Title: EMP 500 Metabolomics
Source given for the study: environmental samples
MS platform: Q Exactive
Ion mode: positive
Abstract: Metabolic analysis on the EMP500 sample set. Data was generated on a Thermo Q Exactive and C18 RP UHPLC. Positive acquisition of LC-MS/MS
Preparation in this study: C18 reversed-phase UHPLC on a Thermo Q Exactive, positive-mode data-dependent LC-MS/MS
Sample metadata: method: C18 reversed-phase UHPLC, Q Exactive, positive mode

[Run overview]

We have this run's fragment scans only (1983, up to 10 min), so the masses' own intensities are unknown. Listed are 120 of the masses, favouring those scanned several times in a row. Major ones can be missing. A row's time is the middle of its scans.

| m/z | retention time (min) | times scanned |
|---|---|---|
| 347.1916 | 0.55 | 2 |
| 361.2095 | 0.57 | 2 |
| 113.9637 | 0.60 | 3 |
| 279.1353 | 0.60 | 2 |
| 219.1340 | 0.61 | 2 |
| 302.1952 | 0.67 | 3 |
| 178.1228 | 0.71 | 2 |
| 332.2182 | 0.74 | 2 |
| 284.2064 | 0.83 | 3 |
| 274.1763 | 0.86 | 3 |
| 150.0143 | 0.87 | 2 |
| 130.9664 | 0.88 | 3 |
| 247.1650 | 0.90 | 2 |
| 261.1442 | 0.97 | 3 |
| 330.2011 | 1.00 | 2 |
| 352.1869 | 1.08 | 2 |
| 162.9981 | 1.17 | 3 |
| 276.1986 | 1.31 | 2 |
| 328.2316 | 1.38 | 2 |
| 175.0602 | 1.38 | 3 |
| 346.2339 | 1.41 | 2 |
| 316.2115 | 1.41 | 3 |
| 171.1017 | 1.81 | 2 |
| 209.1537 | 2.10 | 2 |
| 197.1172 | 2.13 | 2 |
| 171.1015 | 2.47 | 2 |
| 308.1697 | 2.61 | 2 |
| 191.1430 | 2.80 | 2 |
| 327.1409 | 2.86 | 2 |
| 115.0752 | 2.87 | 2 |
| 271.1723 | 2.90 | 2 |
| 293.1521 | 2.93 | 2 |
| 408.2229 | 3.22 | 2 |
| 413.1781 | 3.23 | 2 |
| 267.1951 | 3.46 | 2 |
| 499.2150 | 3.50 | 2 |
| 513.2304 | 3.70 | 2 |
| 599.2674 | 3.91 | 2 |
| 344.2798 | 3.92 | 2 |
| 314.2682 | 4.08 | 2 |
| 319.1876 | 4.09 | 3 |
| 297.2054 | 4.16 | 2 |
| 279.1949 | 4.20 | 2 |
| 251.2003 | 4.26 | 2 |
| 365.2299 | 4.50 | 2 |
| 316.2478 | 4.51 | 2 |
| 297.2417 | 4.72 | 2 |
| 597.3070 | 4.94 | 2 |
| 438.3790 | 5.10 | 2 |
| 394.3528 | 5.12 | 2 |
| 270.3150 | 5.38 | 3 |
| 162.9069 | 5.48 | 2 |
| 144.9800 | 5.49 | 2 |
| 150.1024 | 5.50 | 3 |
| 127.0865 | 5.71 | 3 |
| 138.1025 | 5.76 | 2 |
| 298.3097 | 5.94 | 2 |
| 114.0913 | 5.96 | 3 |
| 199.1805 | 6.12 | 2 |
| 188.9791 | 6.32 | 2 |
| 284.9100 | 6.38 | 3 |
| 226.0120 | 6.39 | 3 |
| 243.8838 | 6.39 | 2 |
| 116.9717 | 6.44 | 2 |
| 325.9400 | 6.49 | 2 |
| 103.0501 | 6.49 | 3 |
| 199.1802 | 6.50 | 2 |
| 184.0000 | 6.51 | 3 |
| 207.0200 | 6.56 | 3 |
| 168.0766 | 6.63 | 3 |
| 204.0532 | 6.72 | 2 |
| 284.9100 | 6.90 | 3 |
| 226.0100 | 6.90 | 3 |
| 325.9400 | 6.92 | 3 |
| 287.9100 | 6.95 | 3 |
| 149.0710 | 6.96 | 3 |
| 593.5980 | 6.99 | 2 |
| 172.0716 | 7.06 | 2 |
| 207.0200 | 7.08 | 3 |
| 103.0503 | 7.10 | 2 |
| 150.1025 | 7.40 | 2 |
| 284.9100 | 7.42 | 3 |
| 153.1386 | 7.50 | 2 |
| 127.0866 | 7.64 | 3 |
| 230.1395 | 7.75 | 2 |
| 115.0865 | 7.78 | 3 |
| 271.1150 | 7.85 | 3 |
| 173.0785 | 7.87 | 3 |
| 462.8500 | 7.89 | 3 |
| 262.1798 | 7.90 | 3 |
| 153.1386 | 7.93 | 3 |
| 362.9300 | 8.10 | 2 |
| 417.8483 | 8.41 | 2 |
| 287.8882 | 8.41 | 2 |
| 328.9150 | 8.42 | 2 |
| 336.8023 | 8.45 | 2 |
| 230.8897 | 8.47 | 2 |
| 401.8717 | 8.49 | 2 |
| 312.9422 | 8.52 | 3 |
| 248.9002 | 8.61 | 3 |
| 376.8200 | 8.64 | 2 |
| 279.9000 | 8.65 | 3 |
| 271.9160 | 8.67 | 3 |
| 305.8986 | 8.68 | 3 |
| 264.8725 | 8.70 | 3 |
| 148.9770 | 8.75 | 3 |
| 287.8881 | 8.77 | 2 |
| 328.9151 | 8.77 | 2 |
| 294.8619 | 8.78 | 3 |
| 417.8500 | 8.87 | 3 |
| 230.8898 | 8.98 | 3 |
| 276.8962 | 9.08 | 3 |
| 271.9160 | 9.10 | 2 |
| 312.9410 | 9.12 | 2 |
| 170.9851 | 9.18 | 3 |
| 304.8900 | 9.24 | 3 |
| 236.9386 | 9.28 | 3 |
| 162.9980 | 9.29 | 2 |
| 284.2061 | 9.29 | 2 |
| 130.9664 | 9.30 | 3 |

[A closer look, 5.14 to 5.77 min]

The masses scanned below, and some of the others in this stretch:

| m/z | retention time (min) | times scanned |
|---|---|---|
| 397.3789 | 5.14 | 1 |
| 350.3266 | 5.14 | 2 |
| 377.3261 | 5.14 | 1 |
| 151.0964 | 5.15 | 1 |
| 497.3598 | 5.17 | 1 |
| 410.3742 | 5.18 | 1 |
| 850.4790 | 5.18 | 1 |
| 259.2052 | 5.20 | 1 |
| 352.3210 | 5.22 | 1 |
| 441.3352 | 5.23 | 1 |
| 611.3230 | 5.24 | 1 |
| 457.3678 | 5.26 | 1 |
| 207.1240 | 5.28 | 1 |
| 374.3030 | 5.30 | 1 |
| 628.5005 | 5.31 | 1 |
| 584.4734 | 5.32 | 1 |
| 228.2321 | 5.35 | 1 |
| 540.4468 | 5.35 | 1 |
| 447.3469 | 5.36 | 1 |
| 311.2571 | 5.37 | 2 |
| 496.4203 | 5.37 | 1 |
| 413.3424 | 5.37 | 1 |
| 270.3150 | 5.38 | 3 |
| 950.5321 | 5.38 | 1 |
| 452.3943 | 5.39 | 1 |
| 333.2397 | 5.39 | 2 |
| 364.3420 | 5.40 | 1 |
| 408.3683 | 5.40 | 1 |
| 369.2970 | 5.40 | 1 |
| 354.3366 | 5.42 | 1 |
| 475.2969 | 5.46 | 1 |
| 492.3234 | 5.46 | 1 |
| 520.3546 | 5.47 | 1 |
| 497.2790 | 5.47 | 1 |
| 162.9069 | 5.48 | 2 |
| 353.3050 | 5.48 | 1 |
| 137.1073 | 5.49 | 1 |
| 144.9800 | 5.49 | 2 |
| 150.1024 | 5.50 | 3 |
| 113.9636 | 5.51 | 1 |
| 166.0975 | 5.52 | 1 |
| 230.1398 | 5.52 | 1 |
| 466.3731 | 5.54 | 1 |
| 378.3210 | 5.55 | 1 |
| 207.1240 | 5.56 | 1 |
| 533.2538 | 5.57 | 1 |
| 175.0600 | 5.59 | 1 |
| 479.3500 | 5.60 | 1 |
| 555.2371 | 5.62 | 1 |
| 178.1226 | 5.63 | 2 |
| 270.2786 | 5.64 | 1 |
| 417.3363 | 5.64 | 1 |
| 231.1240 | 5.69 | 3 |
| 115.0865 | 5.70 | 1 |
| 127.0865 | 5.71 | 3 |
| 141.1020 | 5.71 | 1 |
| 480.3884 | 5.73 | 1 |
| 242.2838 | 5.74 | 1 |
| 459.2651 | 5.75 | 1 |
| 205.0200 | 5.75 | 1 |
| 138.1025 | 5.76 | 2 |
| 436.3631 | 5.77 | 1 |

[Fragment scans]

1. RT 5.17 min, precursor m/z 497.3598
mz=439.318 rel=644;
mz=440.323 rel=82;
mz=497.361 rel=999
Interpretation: Best ion formula, uncertain: C30H50NaO4+. (p = 0.79).
Peaks:
  439.318 C27H44NaO3+ (C3H6O lost)
  497.361 C30H50NaO4+ precursor
Possible structures for C30H50O4 [M+Na]+ (probability):
  eichlerianic acid, C=C(C)C1CCC2(C)C(CCC3C(C4(C)CCC(C(C)(C)O)O4)CCC32C)C1(C)CCC(=O)O (16%)
  none of these (84%)

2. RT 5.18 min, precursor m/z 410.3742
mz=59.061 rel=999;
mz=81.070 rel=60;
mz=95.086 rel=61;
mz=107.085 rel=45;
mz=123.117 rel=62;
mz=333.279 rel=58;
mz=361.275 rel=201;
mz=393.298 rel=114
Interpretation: Small ions: 123.117 C9H15+, 95.086 C7H11+, 81.070 C6H9+, 59.061 C2H7N2+.

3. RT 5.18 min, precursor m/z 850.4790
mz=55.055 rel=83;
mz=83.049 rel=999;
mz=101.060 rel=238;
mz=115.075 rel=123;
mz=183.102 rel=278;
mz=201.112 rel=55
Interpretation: Small ions: 101.060 C5H9O2+, 83.049 C5H7O+, 55.055 C4H7+.

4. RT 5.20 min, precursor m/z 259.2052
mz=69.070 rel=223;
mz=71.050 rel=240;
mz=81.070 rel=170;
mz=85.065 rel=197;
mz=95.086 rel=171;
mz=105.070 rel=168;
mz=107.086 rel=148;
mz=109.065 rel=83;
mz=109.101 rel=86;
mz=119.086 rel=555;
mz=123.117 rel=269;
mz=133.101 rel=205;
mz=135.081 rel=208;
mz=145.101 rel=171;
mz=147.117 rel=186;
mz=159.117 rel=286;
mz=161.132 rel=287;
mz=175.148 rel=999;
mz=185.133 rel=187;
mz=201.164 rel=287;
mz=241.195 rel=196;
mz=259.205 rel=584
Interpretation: The ion is C18H27O+. (p = 1.00). Class: Prenol lipids.
Peaks:
  69.070 C5H9+ (C13H18O lost)
  71.050 C4H7O+ (C14H20 lost)
  81.070 C6H9+ (C12H18O lost)
  85.065 C5H9O+ (C13H18 lost)
  95.086 C7H11+ (C11H16O lost)
  105.070 C8H9+ (C10H18O lost)
  107.086 C8H11+ (C10H16O lost)
  109.065 C7H9O+ (C11H18 lost)
  109.101 C8H13+ (C10H14O lost)
  119.086 C9H11+ (C9H16O lost)
  123.117 C9H15+ (C9H12O lost)
  133.101 C10H13+ (C8H14O lost)
  135.081 C9H11O+ (C9H16 lost)
  145.101 C11H13+ (C7H14O lost)
  147.117 C11H15+ (C7H12O lost)
  159.117 C12H15+ (C6H12O lost)
  161.132 C12H17+ (C6H10O lost)
  175.148 C13H19+ (C5H8O lost)
  185.133 C14H17+ (C4H10O lost)
  201.164 C15H21+ (C3H6O lost)
  241.195 C18H25+ (H2O lost)
  259.205 C18H27O+ precursor

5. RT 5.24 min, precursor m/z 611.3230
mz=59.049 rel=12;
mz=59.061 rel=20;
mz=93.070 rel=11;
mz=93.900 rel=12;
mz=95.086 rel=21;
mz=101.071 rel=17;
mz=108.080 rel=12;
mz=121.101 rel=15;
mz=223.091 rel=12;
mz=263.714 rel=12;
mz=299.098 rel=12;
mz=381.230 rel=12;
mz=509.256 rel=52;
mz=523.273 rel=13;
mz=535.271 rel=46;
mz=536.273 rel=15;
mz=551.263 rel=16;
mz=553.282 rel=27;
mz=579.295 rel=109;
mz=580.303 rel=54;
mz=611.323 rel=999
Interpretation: Small ions: 121.101 C9H13+, 108.080 C7H10N+, 101.071 C4H9N2O+, 95.086 C7H11+, 93.070 C7H9+, 59.061 C2H7N2+, 59.049 C3H7O+.

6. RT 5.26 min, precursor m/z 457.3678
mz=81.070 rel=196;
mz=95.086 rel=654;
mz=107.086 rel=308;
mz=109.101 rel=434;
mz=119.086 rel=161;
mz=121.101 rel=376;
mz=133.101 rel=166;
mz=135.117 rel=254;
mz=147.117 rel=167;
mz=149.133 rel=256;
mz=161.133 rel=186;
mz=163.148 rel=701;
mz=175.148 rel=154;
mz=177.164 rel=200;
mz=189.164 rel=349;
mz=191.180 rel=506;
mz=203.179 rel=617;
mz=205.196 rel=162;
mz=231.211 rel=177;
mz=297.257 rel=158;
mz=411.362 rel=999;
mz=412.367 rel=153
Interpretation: Likely formula C30H48O3 ([M+H]+, ion C30H49O3+). (p = 0.97). Class: Prenol lipids.
Peaks:
  81.070 C6H9+
  95.086 C7H11+
  107.086 C8H11+
  109.101 C8H13+
  119.086 C9H11+
  121.101 C9H13+
  133.101 C10H13+
  135.117 C10H15+
  147.117 C11H15+
  149.133 C11H17+
  161.133 C12H17+
  163.148 C12H19+
  175.148 C13H19+
  177.164 C13H21+
  189.164 C14H21+
  191.180 C14H23+
  203.179 C15H23+
  205.196 C15H25+
  231.211 C17H27+
  297.257 C22H33+ (C8H16O3 lost)
  411.362 C29H47O+ (CH2O2 lost)

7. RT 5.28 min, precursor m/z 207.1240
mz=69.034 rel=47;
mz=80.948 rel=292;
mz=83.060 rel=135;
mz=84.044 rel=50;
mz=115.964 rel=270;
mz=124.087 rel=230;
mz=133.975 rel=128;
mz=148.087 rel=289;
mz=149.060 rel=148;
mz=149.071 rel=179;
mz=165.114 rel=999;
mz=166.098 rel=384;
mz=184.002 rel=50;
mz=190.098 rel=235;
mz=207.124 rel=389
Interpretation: The ion is C10H15N4O+. (p = 1.00).
Peaks:
  69.034 C4H5O+ (C6H10N4 lost)
  83.060 C4H7N2+ (C6H8N2O lost)
  84.044 C4H6NO+ (C6H9N3 lost)
  124.087 C6H10N3+ (C4H5NO lost)
  148.087 C8H10N3+ (C2H5NO lost)
  149.071 C8H9N2O+ (C2H6N2 lost)
  165.114 C8H13N4+ (C2H2O lost)
  166.098 C8H12N3O+ (C2H3N lost)
  190.098 C10H12N3O+ (NH3 lost)
  207.124 C10H15N4O+ precursor

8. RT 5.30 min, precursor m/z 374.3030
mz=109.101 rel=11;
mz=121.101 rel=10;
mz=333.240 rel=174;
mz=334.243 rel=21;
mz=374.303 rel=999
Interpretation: Small ions: 121.101 C9H13+, 109.101 C8H13+.

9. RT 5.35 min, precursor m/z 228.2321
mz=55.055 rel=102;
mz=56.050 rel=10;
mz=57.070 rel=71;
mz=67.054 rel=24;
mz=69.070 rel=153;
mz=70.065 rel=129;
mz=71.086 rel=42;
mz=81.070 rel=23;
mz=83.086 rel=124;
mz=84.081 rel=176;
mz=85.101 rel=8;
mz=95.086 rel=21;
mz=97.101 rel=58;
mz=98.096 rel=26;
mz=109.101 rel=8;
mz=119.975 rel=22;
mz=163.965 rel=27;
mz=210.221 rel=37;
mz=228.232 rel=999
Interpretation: The ion is C14H30NO+. (p = 1.00).
Peaks:
  55.055 C4H7+ (C10H23NO lost)
  56.050 C3H6N+ (C11H24O lost)
  57.070 C4H9+ (C10H21NO lost)
  67.054 C5H7+
  69.070 C5H9+ (C9H21NO lost)
  70.065 C4H8N+ (C10H22O lost)
  71.086 C5H11+ (C9H19NO lost)
  81.070 C6H9+
  83.086 C6H11+ (C8H19NO lost)
  84.081 C5H10N+ (C9H20O lost)
  85.101 C6H13+ (C8H17NO lost)
  95.086 C7H11+
  97.101 C7H13+ (C7H17NO lost)
  98.096 C6H12N+ (C8H18O lost)
  109.101 C8H13+
  210.221 C14H28N+ (H2O lost)
  228.232 C14H30NO+ precursor

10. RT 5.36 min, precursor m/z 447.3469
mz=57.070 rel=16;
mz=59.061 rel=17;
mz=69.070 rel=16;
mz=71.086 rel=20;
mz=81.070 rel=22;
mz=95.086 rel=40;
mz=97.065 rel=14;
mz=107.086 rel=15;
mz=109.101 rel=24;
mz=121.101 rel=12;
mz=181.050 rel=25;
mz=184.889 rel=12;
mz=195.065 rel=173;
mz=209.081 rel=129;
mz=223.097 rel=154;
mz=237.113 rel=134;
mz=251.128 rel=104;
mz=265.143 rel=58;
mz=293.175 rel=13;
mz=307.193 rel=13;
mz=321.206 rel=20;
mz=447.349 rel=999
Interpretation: Best ion formula, uncertain: C28H47O4+. This scan alone may not settle the call. (p = 0.75).
Peaks:
  57.070 C4H9+
  69.070 C5H9+
  71.086 C5H11+
  81.070 C6H9+
  95.086 C7H11+
  97.065 C6H9O+
  107.086 C8H11+
  109.101 C8H13+
  121.101 C9H13+
  181.050 C9H9O4+
  195.065 C10H11O4+
  209.081 C11H13O4+
  223.097 C12H15O4+
  237.113 C13H17O4+
  251.128 C14H19O4+ (C14H28 lost)
  265.143 C15H21O4+ (C13H26 lost)
  293.175 C17H25O4+ (C11H22 lost)
  321.206 C19H29O4+ (C9H18 lost)
  447.349 C28H47O4+ precursor

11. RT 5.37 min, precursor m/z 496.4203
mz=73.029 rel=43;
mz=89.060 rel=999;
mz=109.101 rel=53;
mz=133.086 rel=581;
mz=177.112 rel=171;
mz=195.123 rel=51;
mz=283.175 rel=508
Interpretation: Likely formula C26H54O7 ([M+NH4]+, ion C26H58NO7+). (p = 0.91). Class: Organooxygen compounds.
Peaks:
  73.029 C3H5O2+
  109.101 C8H13+
  195.123 C8H19O5+
  283.175 C12H27O7+

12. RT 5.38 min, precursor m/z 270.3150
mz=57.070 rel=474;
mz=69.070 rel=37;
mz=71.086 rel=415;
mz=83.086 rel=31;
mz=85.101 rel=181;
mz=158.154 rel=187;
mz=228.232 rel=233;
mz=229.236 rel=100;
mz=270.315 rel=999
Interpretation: The ion is C18H40N+. (p = 1.00). Class: Organonitrogen compounds.
Peaks:
  57.070 C4H9+
  69.070 C5H9+
  71.086 C5H11+ (C13H29N lost)
  83.086 C6H11+
  85.101 C6H13+ (C12H27N lost)
  270.315 C18H40N+ precursor

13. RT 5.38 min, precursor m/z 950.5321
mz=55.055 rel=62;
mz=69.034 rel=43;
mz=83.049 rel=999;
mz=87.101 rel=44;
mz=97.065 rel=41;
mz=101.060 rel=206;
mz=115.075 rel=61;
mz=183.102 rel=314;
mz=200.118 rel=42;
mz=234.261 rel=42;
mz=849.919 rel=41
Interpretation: Small ions: 83.049 C5H7O+, 55.055 C4H7+.

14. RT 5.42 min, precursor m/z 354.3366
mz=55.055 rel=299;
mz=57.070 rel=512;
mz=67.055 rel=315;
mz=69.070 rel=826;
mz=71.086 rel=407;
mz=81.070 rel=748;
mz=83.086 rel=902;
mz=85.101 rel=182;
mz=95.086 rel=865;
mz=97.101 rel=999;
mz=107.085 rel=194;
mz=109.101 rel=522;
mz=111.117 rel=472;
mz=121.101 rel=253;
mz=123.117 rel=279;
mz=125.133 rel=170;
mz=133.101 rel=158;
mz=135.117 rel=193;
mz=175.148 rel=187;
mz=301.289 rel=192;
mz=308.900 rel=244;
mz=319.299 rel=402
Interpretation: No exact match. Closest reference: FA 22:1 amide ([M+H]+ 338.3417), shifted by +15.9949 (+O). That gives C22H43NO2 ([M+H]+). Suggests an extra oxygen (hydroxylated or oxidized form). The scaffold is a hypothesis.
Peaks:
  55.055 C4H7+
  57.070 C4H9+
  67.055 C5H7+
  69.070 C5H9+
  71.086 C5H11+
  81.070 C6H9+
  83.086 C6H11+
  85.101 C6H13+
  95.086 C7H11+
  97.101 C7H13+
  107.085 C8H11+
  109.101 C8H13+
  111.117 C8H15+
  121.101 C9H13+
  123.117 C9H15+
  125.133 C9H17+
  135.117 C10H15+
  319.299 C22H39O+ (H2O + NH3 lost)

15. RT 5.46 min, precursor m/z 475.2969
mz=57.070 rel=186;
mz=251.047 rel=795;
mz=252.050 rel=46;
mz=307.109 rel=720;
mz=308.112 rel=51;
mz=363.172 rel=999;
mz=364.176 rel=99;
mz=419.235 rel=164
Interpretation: Likely formula C28H43O4P ([M+H]+, ion C28H44O4P+). (p = 0.90). Class: Organic phosphoric acids and derivatives.
Peaks:
  57.070 C4H9+
  251.047 C12H12O4P+
  307.109 C16H20O4P+ (C12H24 lost)
  363.172 C20H28O4P+ (C8H16 lost)
  419.235 C24H36O4P+ (C4H8 lost)

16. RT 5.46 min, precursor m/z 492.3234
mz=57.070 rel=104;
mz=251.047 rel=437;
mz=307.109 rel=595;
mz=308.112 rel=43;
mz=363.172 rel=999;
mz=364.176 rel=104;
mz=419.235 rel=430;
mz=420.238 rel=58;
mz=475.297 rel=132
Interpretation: Appears at about the same time as scan 15, and the two masses fit one molecule, C28H43O4P, as [M+H]+ there and [M+NH4]+ here. [M+NH4]+ of C28H43O4P; best candidate, uncertain: bis(2,4-ditert-butylphenyl) hydrogen phosphate, CC(C)(C)c1ccc(OP(=O)(O)Oc2ccc(C(C)(C)C)cc2C(C)(C)C)c(C(C)(C)C)c1. (p = 0.64). Class: Organic phosphoric acids and derivatives.
Peaks:
  57.070 C4H9+
  251.047 C12H12O4P+
  307.109 C16H20O4P+ (C12H27N lost)
  363.172 C20H28O4P+ (C8H19N lost)
  419.235 C24H36O4P+ (C4H11N lost)
  475.297 C28H44O4P+ (NH3 lost)
Possible structures for C28H43O4P [M+NH4]+ (probability):
  bis(2,4-ditert-butylphenyl) hydrogen phosphate, CC(C)(C)c1ccc(OP(=O)(O)Oc2ccc(C(C)(C)C)cc2C(C)(C)C)c(C(C)(C)C)c1 (64%)
  bis(2,6-ditert-butylphenyl) hydrogen phosphate, CC(C)(C)c1cccc(C(C)(C)C)c1OP(=O)(O)Oc1c(C(C)(C)C)cccc1C(C)(C)C (4%)
  bis(3,5-ditert-butylphenyl) hydrogen phosphate, CC(C)(C)c1cc(OP(=O)(O)Oc2cc(C(C)(C)C)cc(C(C)(C)C)c2)cc(C(C)(C)C)c1 (3%)
  none of these (29%)

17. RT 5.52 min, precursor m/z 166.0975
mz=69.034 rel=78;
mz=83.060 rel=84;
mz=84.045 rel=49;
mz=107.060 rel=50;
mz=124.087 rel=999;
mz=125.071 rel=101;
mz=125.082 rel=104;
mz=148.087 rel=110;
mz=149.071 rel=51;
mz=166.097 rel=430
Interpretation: The ion is C8H12N3O+. (p = 0.99).
Peaks:
  69.034 C4H5O+ (C4H7N3 lost)
  83.060 C4H7N2+ (C4H5NO lost)
  84.045 C4H6NO+ (C4H6N2 lost)
  107.060 C6H7N2+ (C2H5NO lost)
  124.087 C6H10N3+ (C2H2O lost)
  125.071 C6H9N2O+ (C2H3N lost)
  148.087 C8H10N3+ (H2O lost)
  149.071 C8H9N2O+ (NH3 lost)
  166.097 C8H12N3O+ precursor

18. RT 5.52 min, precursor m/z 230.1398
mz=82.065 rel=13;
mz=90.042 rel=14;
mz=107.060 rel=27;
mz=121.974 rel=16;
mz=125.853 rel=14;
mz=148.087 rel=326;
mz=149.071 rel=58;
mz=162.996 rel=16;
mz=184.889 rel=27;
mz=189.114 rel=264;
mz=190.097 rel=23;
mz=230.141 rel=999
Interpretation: The ion is C12H16N5+. (p = 0.94).
Peaks:
  82.065 C5H8N+ (C7H8N4 lost)
  107.060 C6H7N2+ (C6H9N3 lost)
  148.087 C8H10N3+ (C4H6N2 lost)
  189.114 C10H13N4+ (C2H3N lost)
  230.141 C12H16N5+ precursor

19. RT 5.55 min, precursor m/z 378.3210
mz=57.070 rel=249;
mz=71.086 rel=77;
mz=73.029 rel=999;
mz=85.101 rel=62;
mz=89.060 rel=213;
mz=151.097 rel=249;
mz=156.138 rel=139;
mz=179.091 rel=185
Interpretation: The ion is C20H44NO5+. (p = 0.99).
Peaks:
  57.070 C4H9+
  71.086 C5H11+
  73.029 C3H5O2+
  85.101 C6H13+
  151.097 C6H15O4+
  156.138 C9H18NO+
  179.091 C7H15O5+ (C13H29N lost)

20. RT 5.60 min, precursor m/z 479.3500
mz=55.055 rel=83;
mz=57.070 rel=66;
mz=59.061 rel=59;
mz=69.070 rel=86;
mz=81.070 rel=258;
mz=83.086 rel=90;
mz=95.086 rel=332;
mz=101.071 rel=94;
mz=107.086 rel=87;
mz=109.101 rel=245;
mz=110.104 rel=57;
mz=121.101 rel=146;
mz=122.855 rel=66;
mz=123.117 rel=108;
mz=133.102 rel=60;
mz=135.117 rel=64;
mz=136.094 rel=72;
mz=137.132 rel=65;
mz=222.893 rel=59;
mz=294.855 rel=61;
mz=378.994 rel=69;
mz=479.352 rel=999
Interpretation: Likely formula C30H48O3 ([M+Na]+, ion C30H48NaO3+). This scan alone may not settle the call. (p = 0.77).
Peaks:
  55.055 C4H7+
  57.070 C4H9+
  69.070 C5H9+
  81.070 C6H9+
  83.086 C6H11+
  95.086 C7H11+
  107.086 C8H11+
  109.101 C8H13+
  121.101 C9H13+
  123.117 C9H15+
  133.102 C10H13+
  135.117 C10H15+
  137.132 C10H17+
  479.352 C30H48NaO3+ precursor

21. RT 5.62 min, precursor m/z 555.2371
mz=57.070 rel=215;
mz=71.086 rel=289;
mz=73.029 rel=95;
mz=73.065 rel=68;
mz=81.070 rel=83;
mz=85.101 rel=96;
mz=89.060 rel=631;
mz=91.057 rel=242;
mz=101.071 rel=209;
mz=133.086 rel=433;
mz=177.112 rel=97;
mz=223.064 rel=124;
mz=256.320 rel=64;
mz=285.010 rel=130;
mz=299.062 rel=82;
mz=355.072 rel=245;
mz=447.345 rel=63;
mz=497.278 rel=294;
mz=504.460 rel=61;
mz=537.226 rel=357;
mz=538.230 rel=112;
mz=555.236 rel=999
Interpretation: Best ion formula, uncertain: C33H32N4NaO3+. This ion alone may not settle the call. (p = 0.72).
Peaks:
  57.070 C4H9+
  71.086 C5H11+
  73.029 C3H5O2+
  73.065 C4H9O+
  81.070 C6H9+
  85.101 C6H13+
  101.071 C4H9N2O+
  223.064 C14H9NO2+•
  537.226 C33H30N4NaO2+ (H2O lost)
  555.236 C33H32N4NaO3+ precursor

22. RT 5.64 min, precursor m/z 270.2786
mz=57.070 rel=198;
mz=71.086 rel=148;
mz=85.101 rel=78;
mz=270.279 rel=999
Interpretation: The ion is C17H36NO+. (p = 1.00).
Peaks:
  57.070 C4H9+
  71.086 C5H11+ (C12H25NO lost)
  85.101 C6H13+ (C11H23NO lost)
  270.279 C17H36NO+ precursor

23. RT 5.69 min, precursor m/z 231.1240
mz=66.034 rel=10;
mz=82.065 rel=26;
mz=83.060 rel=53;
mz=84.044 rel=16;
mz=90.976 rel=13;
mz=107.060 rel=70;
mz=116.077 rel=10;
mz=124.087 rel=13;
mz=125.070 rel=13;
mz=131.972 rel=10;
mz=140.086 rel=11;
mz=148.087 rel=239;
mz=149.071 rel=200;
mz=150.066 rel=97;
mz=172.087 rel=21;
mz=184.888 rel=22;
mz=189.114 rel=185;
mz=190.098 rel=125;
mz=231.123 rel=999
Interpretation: The ion is C12H15N4O+. (p = 1.00).
Peaks:
  66.034 C4H4N+ (C8H11N3O lost)
  82.065 C5H8N+ (C7H7N3O lost)
  83.060 C4H7N2+ (C8H8N2O lost)
  84.044 C4H6NO+ (C8H9N3 lost)
  107.060 C6H7N2+ (C6H8N2O lost)
  124.087 C6H10N3+ (C6H5NO lost)
  125.070 C6H9N2O+ (C6H6N2 lost)
  148.087 C8H10N3+ (C4H5NO lost)
  149.071 C8H9N2O+ (C4H6N2 lost)
  150.066 C7H8N3O+ (C5H7N lost)
  172.087 C10H10N3+ (C2H5NO lost)
  189.114 C10H13N4+ (C2H2O lost)
  190.098 C10H12N3O+ (C2H3N lost)
  231.123 C12H15N4O+ precursor

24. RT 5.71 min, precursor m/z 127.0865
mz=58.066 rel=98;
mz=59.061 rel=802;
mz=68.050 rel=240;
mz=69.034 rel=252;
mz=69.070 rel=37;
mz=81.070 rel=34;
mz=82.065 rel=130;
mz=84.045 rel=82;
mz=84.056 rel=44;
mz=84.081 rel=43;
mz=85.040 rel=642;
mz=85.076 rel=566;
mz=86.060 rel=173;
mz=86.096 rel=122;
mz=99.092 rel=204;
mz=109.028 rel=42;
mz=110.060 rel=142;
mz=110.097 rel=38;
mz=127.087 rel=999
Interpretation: Likely formula C6H10N2O ([M+H]+, ion C6H11N2O+). (p = 0.90).
Peaks:
  58.066 C3H8N+ (C3H3NO lost)
  59.061 C2H7N2+ (C4H4O lost)
  68.050 C4H6N+ (C2H5NO lost)
  69.034 C4H5O+ (C2H6N2 lost)
  69.070 C5H9+ (CH2N2O lost)
  82.065 C5H8N+ (CH3NO lost)
  84.045 C4H6NO+ (C2H5N lost)
  84.081 C5H10N+ (HNCO lost)
  85.040 C3H5N2O+ (C3H6 lost)
  85.076 C4H9N2+ (C2H2O lost)
  86.060 C4H8NO+ (C2H3N lost)
  99.092 C5H11N2+ (CO lost)
  110.060 C6H8NO+ (NH3 lost)
  127.087 C6H11N2O+ precursor
Possible structures for C6H10N2O [M+H]+ (probability):
  2,4-dimethyl-4,5-dihydro-1H-pyrimidin-6-one, CC1=NC(C)CC(=O)N1 (51%)
  2,5-dimethyl-4,5-dihydro-1H-pyrimidin-6-one, CC1=NCC(C)C(=O)N1 (12%)
  2-methyl-1,4,5,6-tetrahydro-1,3-diazepin-7-one, CC1=NCCCC(=O)N1 (5%)
  none of these (32%)

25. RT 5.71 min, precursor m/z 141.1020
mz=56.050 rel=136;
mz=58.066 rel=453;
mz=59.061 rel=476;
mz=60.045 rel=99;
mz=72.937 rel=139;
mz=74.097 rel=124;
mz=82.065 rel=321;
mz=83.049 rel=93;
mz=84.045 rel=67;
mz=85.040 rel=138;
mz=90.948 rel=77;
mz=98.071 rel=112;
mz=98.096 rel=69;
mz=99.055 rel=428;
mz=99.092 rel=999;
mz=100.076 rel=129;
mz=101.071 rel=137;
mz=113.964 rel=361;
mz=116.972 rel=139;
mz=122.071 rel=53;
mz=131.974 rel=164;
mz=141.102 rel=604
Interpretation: Likely formula C7H12N2O ([M+H]+, ion C7H13N2O+). (p = 0.93).
Peaks:
  56.050 C3H6N+ (C4H7NO lost)
  58.066 C3H8N+ (C4H5NO lost)
  59.061 C2H7N2+ (C5H6O lost)
  60.045 C2H6NO+ (C5H7N lost)
  74.097 C4H12N+ (C3HNO lost)
  82.065 C5H8N+ (C2H5NO lost)
  83.049 C5H7O+ (C2H6N2 lost)
  84.045 C4H6NO+ (C3H7N lost)
  85.040 C3H5N2O+ (C4H8 lost)
  98.096 C6H12N+ (HNCO lost)
  99.055 C4H7N2O+ (C3H6 lost)
  99.092 C5H11N2+ (C2H2O lost)
  100.076 C5H10NO+ (C2H3N lost)
  101.071 C4H9N2O+ (C3H4 lost)
  141.102 C7H13N2O+ precursor

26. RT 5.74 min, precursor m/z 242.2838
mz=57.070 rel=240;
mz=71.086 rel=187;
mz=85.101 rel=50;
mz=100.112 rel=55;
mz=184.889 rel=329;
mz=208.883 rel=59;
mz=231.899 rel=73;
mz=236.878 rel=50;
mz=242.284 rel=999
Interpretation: The ion is C16H36N+. (p = 1.00). Class: Organonitrogen compounds.
Peaks:
  57.070 C4H9+ (C12H27N lost)
  71.086 C5H11+ (C11H25N lost)
  85.101 C6H13+ (C10H23N lost)
  100.112 C6H14N+ (C10H22 lost)
  242.284 C16H36N+ precursor

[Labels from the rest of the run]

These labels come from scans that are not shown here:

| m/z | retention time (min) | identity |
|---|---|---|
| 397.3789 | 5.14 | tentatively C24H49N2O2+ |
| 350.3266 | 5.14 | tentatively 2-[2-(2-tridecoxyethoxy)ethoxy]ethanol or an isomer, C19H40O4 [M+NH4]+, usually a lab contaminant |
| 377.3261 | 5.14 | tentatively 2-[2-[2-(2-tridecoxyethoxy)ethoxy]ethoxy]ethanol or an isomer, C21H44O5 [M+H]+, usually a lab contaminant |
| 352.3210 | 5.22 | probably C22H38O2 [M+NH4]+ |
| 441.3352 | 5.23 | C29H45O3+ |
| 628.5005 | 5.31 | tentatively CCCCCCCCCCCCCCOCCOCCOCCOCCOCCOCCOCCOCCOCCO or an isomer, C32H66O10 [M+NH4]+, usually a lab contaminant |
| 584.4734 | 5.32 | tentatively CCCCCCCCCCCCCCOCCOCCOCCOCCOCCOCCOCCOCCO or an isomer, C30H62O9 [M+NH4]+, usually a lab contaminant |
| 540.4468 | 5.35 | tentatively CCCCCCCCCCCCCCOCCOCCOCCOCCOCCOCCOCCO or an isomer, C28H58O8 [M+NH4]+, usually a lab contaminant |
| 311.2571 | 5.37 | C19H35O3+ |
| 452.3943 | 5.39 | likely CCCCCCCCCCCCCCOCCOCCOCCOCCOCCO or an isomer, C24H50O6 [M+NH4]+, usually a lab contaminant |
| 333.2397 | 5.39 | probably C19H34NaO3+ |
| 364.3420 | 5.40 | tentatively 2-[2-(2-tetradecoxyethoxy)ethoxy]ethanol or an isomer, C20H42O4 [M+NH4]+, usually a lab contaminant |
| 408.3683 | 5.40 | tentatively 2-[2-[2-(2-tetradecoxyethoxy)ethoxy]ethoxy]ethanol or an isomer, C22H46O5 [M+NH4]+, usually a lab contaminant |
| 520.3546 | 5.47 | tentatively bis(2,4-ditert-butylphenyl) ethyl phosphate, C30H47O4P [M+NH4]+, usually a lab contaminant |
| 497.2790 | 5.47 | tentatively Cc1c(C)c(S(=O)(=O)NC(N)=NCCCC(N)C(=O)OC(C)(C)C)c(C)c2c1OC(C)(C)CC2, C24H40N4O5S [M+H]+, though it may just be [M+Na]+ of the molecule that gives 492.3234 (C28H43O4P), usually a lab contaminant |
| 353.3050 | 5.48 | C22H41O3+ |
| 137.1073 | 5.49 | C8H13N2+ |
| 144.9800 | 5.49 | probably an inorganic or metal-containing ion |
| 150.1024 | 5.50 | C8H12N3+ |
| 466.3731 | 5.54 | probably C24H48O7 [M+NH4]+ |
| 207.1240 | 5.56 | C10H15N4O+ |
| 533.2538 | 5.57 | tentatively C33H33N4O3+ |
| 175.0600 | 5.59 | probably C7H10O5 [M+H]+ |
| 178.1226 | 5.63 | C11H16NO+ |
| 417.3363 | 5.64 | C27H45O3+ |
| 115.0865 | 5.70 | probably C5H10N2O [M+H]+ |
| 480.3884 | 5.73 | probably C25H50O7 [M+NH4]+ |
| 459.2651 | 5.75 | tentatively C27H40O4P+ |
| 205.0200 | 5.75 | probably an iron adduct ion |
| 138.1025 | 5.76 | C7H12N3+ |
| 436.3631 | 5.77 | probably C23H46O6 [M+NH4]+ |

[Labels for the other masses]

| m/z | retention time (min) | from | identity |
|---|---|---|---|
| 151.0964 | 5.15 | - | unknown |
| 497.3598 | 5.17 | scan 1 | tentatively C30H50NaO4+ |
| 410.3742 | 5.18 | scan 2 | unknown |
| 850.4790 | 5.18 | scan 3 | unknown |
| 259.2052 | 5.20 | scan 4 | C18H27O+ |
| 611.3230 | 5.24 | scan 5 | unknown |
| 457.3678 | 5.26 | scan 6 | probably C30H48O3 [M+H]+ |
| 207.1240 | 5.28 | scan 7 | C10H15N4O+ |
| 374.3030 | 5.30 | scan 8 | unknown |
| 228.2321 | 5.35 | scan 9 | C14H30NO+ |
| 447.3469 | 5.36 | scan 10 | tentatively C28H47O4+ |
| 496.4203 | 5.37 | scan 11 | probably C26H54O7 [M+NH4]+, in a PEG-type series, so probably a contaminant |
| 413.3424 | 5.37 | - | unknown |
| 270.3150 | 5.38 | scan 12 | C18H40N+ |
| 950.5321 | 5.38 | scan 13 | unknown |
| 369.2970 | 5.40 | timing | probably [M+Na]+ of the molecule that gives 364.3420 (tentatively 2-[2-(2-tetradecoxyethoxy)ethoxy]ethanol or an isomer), usually a lab contaminant |
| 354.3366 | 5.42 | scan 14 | probably C22H43NO2 [M+H]+ |
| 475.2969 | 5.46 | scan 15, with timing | probably [M+H]+ of the molecule that gives 492.3234 (C28H43O4P), usually a lab contaminant |
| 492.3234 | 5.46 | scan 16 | tentatively bis(2,4-ditert-butylphenyl) hydrogen phosphate, C28H43O4P [M+NH4]+, usually a lab contaminant |
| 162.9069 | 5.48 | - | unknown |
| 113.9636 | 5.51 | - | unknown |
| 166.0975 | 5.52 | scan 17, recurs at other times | C8H12N3O+ (perhaps background, or a peak's tail) |
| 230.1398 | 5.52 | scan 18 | C12H16N5+ |
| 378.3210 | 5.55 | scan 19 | C20H44NO5+ |
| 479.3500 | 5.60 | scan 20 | probably C30H48O3 [M+Na]+ |
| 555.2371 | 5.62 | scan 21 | tentatively C33H32N4NaO3+ |
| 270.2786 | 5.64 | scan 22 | C17H36NO+ |
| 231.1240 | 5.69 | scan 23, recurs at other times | C12H15N4O+ (perhaps background, or a peak's tail) |
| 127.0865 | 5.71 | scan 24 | probably C6H10N2O [M+H]+ |
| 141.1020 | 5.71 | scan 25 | probably C7H12N2O [M+H]+ |
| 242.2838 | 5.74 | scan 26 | C16H36N+ |

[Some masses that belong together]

- At 5.40 min, 2 masses probably come from one molecule, tentatively 2-[2-(2-tetradecoxyethoxy)ethoxy]ethanol or an isomer (C20H42O4), usually a lab contaminant: 364.3420 [M+NH4]+ and 369.2970 [M+Na]+.
- At 5.46 min, 2 masses probably come from one molecule, tentatively bis(2,4-ditert-butylphenyl) hydrogen phosphate (C28H43O4P), usually a lab contaminant: 492.3234 [M+NH4]+ and 475.2969 [M+H]+.